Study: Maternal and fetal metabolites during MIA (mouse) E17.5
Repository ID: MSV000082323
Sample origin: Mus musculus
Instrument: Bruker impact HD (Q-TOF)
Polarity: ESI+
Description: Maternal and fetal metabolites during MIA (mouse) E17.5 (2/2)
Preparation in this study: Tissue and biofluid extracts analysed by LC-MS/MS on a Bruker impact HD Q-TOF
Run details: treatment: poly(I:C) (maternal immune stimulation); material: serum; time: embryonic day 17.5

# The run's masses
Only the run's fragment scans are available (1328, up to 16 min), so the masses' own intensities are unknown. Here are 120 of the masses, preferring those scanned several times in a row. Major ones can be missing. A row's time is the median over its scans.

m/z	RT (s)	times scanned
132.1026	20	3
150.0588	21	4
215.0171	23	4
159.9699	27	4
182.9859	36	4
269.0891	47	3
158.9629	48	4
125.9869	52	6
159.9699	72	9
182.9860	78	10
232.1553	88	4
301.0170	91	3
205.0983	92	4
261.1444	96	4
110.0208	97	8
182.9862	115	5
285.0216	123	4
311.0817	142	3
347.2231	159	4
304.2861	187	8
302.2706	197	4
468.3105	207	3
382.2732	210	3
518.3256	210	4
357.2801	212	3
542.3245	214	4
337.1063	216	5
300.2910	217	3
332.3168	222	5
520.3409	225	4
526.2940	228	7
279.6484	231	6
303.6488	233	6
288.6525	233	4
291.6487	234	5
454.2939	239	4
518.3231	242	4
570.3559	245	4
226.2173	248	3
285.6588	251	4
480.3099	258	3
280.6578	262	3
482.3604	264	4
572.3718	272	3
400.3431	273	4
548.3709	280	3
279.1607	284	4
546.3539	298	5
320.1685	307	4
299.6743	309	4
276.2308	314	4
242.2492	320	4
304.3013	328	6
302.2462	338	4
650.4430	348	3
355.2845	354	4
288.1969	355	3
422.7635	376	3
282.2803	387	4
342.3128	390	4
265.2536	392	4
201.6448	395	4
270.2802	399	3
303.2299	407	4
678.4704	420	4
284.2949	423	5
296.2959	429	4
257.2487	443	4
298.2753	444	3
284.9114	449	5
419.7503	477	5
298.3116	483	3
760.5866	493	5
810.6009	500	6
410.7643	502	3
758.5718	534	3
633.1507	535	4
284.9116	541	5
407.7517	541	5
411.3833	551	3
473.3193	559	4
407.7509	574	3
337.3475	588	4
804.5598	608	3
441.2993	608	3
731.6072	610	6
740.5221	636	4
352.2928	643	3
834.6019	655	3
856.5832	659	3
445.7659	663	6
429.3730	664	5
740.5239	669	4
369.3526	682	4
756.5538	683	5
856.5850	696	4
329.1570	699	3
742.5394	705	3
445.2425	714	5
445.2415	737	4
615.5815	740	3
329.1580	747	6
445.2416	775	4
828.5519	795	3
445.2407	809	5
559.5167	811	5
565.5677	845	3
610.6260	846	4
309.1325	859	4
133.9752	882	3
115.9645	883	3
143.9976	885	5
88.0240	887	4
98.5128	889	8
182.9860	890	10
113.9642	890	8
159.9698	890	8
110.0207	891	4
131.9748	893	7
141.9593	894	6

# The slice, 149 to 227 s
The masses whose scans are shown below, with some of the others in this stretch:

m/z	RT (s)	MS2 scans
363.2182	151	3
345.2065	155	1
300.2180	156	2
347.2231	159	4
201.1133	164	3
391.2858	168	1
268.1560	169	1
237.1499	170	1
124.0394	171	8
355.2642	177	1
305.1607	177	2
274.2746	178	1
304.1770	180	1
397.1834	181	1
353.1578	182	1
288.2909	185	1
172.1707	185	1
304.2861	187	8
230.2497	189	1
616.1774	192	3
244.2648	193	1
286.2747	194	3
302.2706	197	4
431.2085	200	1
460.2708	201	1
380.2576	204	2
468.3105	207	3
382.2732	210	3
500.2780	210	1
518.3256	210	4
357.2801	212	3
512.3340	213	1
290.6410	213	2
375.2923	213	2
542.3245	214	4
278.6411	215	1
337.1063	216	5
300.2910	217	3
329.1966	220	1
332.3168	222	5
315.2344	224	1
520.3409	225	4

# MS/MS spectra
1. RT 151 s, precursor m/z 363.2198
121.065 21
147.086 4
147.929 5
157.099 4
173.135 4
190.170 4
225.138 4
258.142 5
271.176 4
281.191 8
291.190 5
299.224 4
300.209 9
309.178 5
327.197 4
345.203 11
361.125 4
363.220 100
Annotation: The ion is C21H31O5+. A better scan would help confirm this.

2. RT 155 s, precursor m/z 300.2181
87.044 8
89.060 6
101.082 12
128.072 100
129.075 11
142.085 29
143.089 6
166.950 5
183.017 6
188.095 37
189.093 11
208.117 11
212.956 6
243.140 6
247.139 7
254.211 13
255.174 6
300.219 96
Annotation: Best ion formula, uncertain: C16H30NO4+. A better scan would help confirm this.
Fragment ions: 87.044: C4H7O2+ | 128.072: C6H10NO2+ (loss of C10H20O2) | 254.211: C15H28NO2+ (loss of CH2O2) | 300.219: C16H30NO4+ precursor

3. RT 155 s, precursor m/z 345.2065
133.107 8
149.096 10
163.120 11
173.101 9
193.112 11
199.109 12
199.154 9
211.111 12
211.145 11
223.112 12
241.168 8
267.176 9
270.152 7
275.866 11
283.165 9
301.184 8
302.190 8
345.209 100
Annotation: The ion is C21H29O4+. A better scan would help confirm this.

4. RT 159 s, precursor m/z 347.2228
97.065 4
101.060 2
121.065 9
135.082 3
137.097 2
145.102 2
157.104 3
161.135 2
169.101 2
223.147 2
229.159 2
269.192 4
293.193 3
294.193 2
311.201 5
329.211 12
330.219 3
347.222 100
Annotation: Tentatively Corticosterone, CC12CCC(=O)C=C1CCC1C2C(O)CC2(C)C(C(=O)CO)CCC12 (C21H30O4, [M+H]+).
Candidates for C21H30O4 [M+H]+, with the chance of each: 0.63 Corticosterone, CC12CCC(=O)C=C1CCC1C2C(O)CC2(C)C(C(=O)CO)CCC12 | 0.12 21-Deoxycortisol, CC(=O)C1(O)CCC2C3CCC4=CC(=O)CCC4(C)C3C(O)CC21C | 0.06 11alpha,15alpha-Dihydroxypregn-4-ene-3,20-dione, CC(=O)C1CC(O)C2C3CCC4=CC(=O)CCC4(C)C3C(O)CC12C | 0.05 6beta-hydroxy-11-deoxycorticosterone, CC12CCC(=O)C=C1C(O)CC1C2CCC2(C)C(C(=O)CO)CCC12 | 0.03 CC12CC(O)C3C(CCC4=CC(=O)CCC43C)C1CC(O)C2=CCO | 0.11 none of these
Fragment ions: 97.065: C6H9O+ | 101.060: C5H9O2+ | 121.065: C8H9O+ | 137.097: C9H13O+ | 145.102: C11H13+ | 169.101: C13H13+ (loss of C8H18O4) | 229.159: C16H21O+ (loss of C5H10O3) | 269.192: C19H25O+ (loss of C2H6O3) | 293.193: C21H25O+ (loss of 3 H2O) | 311.201: C21H27O2+ (loss of 2 H2O) | 329.211: C21H29O3+ (loss of H2O) | 347.222: C21H31O4+ precursor

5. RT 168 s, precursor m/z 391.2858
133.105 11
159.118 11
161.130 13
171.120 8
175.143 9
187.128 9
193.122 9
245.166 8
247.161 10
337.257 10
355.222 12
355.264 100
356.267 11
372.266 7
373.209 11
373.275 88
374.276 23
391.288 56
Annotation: Ion C24H39O4+, likely [M+H]+ of C24H38O4; structure open. Class: Steroids and steroid derivatives.
Fragment ions: 159.118: C12H15+ | 193.122: C12H17O2+ (loss of C12H22O2) | 355.264: C24H35O2+ (loss of 2 H2O) | 373.275: C24H37O3+ (loss of H2O) | 391.288: C24H39O4+ precursor

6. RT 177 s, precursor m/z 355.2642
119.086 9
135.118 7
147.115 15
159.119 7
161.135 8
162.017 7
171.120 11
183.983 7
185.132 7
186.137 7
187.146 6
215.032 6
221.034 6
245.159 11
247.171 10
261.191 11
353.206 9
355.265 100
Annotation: The ion is C24H35O2+. A better scan would help confirm this.

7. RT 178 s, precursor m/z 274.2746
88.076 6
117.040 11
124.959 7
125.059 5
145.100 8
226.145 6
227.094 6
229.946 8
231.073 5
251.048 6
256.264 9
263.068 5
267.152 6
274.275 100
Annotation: Best ion formula, uncertain: C16H36NO2+.

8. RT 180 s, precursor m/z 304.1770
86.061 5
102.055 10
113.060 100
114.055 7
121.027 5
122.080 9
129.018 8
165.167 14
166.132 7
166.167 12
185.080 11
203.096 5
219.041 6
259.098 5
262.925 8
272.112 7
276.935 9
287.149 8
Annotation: Best ion formula, uncertain: C14H26NO6+. A better scan would help confirm this.
Fragment ions: 86.061: C4H8NO+ | 102.055: C4H8NO2+ | 113.060: C6H9O2+ (loss of C8H17NO4) | 114.055: C5H8NO2+ (loss of C9H18O4) | 129.018: C5H5O4+ (loss of C9H21NO2) | 287.149: C14H23O6+ (loss of NH3)

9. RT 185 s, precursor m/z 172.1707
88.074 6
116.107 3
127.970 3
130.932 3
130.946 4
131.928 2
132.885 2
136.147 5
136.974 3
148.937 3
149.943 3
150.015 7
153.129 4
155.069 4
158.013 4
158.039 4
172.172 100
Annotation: Best ion formula, uncertain: C10H22NO+. A better scan would help confirm this.

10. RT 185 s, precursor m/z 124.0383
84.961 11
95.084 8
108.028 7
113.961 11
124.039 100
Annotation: Best ion formula, uncertain: C6H6NO2+. A better scan would help confirm this.

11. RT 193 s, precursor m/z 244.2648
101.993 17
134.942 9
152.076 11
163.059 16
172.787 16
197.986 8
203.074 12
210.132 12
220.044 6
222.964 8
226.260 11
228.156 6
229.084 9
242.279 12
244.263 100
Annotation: Best ion formula, uncertain: C15H34NO+. A better scan would help confirm this. Much of the strong signal is not assigned to this ion.

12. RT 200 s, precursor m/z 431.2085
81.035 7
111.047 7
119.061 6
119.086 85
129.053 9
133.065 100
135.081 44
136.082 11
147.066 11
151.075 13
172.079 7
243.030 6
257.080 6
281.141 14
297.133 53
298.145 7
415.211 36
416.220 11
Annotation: Best ion formula, uncertain: C24H31O7+. A better scan would help confirm this.
Fragment ions: 81.035: C5H5O+ | 119.086: C9H11+ | 133.065: C9H9O+ | 135.081: C9H11O+ | 147.066: C6H11O4+ | 243.030: C13H7O5+ (loss of C11H24O2) | 257.080: C15H13O4+ (loss of C9H18O3) | 281.141: C15H21O5+ (loss of C9H10O2) | 297.133: C15H21O6+ (loss of C9H10O)

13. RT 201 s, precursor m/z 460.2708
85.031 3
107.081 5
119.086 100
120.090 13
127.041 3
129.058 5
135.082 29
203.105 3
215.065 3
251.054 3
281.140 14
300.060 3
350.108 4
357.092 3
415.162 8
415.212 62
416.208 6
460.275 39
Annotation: Best ion formula, uncertain: C26H38NO6+.
Fragment ions: 119.086: C9H11+ | 135.082: C9H11O+ | 281.140: C15H21O5+ (loss of C11H17NO) | 415.212: C24H31O6+ (loss of C2H7N) | 416.208: C23H30NO6+ (loss of C3H8) | 460.275: C26H38NO6+ precursor

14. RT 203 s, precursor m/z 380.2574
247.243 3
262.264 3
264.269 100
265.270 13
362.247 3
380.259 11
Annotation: The ion is C18H39NO5P+. A better scan would help confirm this. Much of the strong signal is not assigned to this ion.

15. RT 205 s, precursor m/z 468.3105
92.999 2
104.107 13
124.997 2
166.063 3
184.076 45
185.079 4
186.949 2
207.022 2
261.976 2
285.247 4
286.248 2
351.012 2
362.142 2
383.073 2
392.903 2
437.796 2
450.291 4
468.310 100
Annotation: LPC 14:0, C22H46NO7P, [M+H]+; lysophosphatidylcholine by its class-specific fragments. Branching and the place of the chain on the backbone are not determined.
Fragment ions: 104.107: C5H14NO+ | 166.063: C5H13NO3P+ | 468.310: C22H47NO7P+ precursor

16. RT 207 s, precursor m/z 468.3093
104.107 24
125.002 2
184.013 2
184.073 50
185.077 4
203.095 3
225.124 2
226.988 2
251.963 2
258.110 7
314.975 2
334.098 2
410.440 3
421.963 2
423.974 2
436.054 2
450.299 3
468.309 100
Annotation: Lipid: LPC 14:0 (C22H46NO7P, [M+H]+). The spectrum gives chain length, not branching or attachment site.
Fragment ions: 104.107: C5H14NO+ | 184.073: C5H15NO4P+ | 225.124: C9H22O4P+ | 258.110: C8H21NO6P+ | 450.299: C22H45NO6P+ (loss of H2O) | 468.309: C22H47NO7P+ precursor

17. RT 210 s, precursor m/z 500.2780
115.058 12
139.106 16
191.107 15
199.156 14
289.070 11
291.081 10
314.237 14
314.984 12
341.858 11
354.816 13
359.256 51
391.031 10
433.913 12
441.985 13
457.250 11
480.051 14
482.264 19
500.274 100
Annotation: [M+H]+ of LPE 20:5, C25H42NO7P (rule-based lipid annotation). The chain is known only by its carbons and double bonds.
Fragment ions: 191.107: C12H15O2+ | 500.274: C25H43NO7P+ precursor

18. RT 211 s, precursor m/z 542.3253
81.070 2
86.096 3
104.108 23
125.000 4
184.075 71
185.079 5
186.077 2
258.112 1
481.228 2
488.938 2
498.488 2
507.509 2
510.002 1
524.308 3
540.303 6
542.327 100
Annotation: [M+H]+ of LPC 20:5, C28H48NO7P (rule-based lipid annotation). Double-bond position and branching are not determined.
Fragment ions: 86.096: C5H12N+ | 104.108: C5H14NO+ | 125.000: C2H6O4P+ | 184.075: C5H15NO4P+ | 542.327: C28H49NO7P+ precursor

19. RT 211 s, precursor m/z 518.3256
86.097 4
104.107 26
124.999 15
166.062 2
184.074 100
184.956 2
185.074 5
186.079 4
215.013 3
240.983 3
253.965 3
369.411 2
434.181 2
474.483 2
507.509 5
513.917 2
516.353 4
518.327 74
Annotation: Fragments are those of a lysophosphatidylcholine. Mass fits LPC 18:3, C26H48NO7P, as [M+H]+. Double-bond position and branching are not determined.
Fragment ions: 86.097: C5H12N+ | 104.107: C5H14NO+ | 184.074: C5H15NO4P+ | 518.327: C26H49NO7P+ precursor

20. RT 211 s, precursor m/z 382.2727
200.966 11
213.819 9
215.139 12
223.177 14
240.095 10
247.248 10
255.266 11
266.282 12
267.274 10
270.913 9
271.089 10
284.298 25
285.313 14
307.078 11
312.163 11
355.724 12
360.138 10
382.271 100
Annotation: Best ion formula, uncertain: C18H41NO5P+. A better scan would help confirm this.

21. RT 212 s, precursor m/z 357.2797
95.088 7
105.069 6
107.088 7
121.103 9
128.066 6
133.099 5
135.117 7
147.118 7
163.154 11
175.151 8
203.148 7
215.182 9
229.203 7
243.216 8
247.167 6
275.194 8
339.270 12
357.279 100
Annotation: The ion is C24H37O2+.

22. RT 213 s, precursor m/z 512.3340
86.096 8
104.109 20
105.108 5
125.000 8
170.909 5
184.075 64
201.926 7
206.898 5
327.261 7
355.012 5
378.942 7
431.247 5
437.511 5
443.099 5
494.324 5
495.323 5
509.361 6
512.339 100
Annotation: Ion C24H51NO8P+, likely [M+H]+ of C24H50NO8P; structure open. Class: Glycerophospholipids.
Fragment ions: 86.096: C5H12N+ | 125.000: C2H6O4P+ | 184.075: C5H15NO4P+ | 494.324: C24H49NO7P+ (loss of H2O) | 512.339: C24H51NO8P+ precursor

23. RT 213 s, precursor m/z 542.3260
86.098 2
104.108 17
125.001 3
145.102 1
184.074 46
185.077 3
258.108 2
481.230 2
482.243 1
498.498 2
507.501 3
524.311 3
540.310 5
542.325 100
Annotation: Fragments are those of a lysophosphatidylcholine. Mass fits LPC 20:5, C28H48NO7P, as [M+H]+. The chain is known only by its carbons and double bonds.
Fragment ions: 86.098: C5H12N+ | 104.108: C5H14NO+ | 125.001: C2H6O4P+ | 184.074: C5H15NO4P+ | 542.325: C28H49NO7P+ precursor

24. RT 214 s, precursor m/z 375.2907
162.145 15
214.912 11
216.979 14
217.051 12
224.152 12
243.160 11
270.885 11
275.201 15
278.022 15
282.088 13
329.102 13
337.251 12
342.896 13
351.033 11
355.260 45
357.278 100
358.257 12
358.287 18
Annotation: Best ion formula, uncertain: C24H39O3+.

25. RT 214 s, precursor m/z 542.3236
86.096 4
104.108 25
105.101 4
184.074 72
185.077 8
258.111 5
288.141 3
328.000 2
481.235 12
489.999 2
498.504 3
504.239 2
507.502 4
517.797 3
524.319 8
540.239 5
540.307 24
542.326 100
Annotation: lysophosphatidylcholine; LPC 20:5; C28H48NO7P; [M+H]+.
Fragment ions: 86.096: C5H12N+ | 104.108: C5H14NO+ | 184.074: C5H15NO4P+ | 524.319: C28H47NO6P+ (loss of H2O) | 542.326: C28H49NO7P+ precursor

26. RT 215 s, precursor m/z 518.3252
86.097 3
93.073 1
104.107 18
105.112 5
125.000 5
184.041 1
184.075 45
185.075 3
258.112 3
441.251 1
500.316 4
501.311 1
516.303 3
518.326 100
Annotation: lysophosphatidylcholine; LPC 18:3; C26H48NO7P; [M+H]+. Double-bond position and branching are not determined.
Fragment ions: 86.097: C5H12N+ | 104.107: C5H14NO+ | 125.000: C2H6O4P+ | 500.316: C26H47NO6P+ (loss of H2O) | 518.326: C26H49NO7P+ precursor

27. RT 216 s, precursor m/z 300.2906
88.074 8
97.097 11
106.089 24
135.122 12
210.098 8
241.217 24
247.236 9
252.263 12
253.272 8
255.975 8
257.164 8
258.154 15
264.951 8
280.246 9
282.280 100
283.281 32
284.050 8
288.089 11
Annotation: The ion is C18H38NO2+.
Fragment ions: 241.217: C15H29O2+ (loss of C3H9N) | 282.280: C18H36NO+ (loss of H2O)

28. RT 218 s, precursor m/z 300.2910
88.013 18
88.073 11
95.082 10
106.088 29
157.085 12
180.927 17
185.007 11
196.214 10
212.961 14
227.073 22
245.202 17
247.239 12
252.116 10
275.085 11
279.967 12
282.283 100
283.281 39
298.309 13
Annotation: Ion C18H38NO2+, likely [M+H]+ of C18H37NO2; structure open. Much of the strong signal is not assigned to this ion.

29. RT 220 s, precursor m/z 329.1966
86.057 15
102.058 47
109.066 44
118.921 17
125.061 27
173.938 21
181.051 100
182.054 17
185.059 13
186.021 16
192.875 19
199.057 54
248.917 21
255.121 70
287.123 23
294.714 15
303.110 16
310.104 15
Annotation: Formula: undetermined. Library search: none.

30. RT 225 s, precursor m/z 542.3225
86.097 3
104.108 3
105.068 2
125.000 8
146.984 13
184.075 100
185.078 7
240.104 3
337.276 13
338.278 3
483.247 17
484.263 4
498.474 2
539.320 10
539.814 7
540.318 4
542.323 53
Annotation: Best ion formula, uncertain: C26H50NNaO7P+.
Fragment ions: 337.276: C21H37O3+ | 483.247: C23H41NaO7P+ (loss of C3H9N)

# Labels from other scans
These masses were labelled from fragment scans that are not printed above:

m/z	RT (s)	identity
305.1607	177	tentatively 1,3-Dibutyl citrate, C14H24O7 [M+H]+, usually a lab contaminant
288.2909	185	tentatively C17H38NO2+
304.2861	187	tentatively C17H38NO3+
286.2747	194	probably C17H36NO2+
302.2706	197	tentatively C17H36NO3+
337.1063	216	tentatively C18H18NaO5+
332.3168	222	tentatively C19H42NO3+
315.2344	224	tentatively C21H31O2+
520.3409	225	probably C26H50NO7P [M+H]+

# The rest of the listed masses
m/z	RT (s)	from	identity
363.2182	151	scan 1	probably C21H31O5+
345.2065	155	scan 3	probably C21H29O4+
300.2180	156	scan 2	tentatively C16H30NO4+
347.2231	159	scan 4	tentatively Corticosterone, C21H30O4 [M+H]+
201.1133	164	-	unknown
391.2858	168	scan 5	probably C24H38O4 [M+H]+
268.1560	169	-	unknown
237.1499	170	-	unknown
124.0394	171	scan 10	tentatively C6H6NO2+
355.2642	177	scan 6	probably C24H35O2+
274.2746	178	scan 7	tentatively C16H36NO2+
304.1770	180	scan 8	tentatively C14H26NO6+
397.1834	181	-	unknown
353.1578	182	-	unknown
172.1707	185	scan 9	tentatively C10H22NO+
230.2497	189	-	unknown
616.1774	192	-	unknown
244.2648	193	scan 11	tentatively C15H34NO+ (the spectrum may be mixed)
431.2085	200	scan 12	tentatively C24H31O7+
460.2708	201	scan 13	tentatively C26H38NO6+
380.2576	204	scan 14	probably C18H39NO5P+ (the spectrum may be mixed)
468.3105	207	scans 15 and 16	LPC 14:0, C22H46NO7P [M+H]+
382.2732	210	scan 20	tentatively C18H41NO5P+
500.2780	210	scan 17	LPE 20:5, C25H42NO7P [M+H]+
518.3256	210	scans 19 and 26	LPC 18:3, C26H48NO7P [M+H]+
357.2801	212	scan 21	probably C24H37O2+
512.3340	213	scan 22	probably C24H50NO8P [M+H]+
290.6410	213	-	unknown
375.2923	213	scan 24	tentatively C24H39O3+
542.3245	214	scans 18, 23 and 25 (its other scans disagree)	LPC 20:5, C28H48NO7P [M+H]+
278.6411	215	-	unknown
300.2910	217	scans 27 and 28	probably C18H37NO2 [M+H]+ (the spectrum may be mixed)
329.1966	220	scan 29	unknown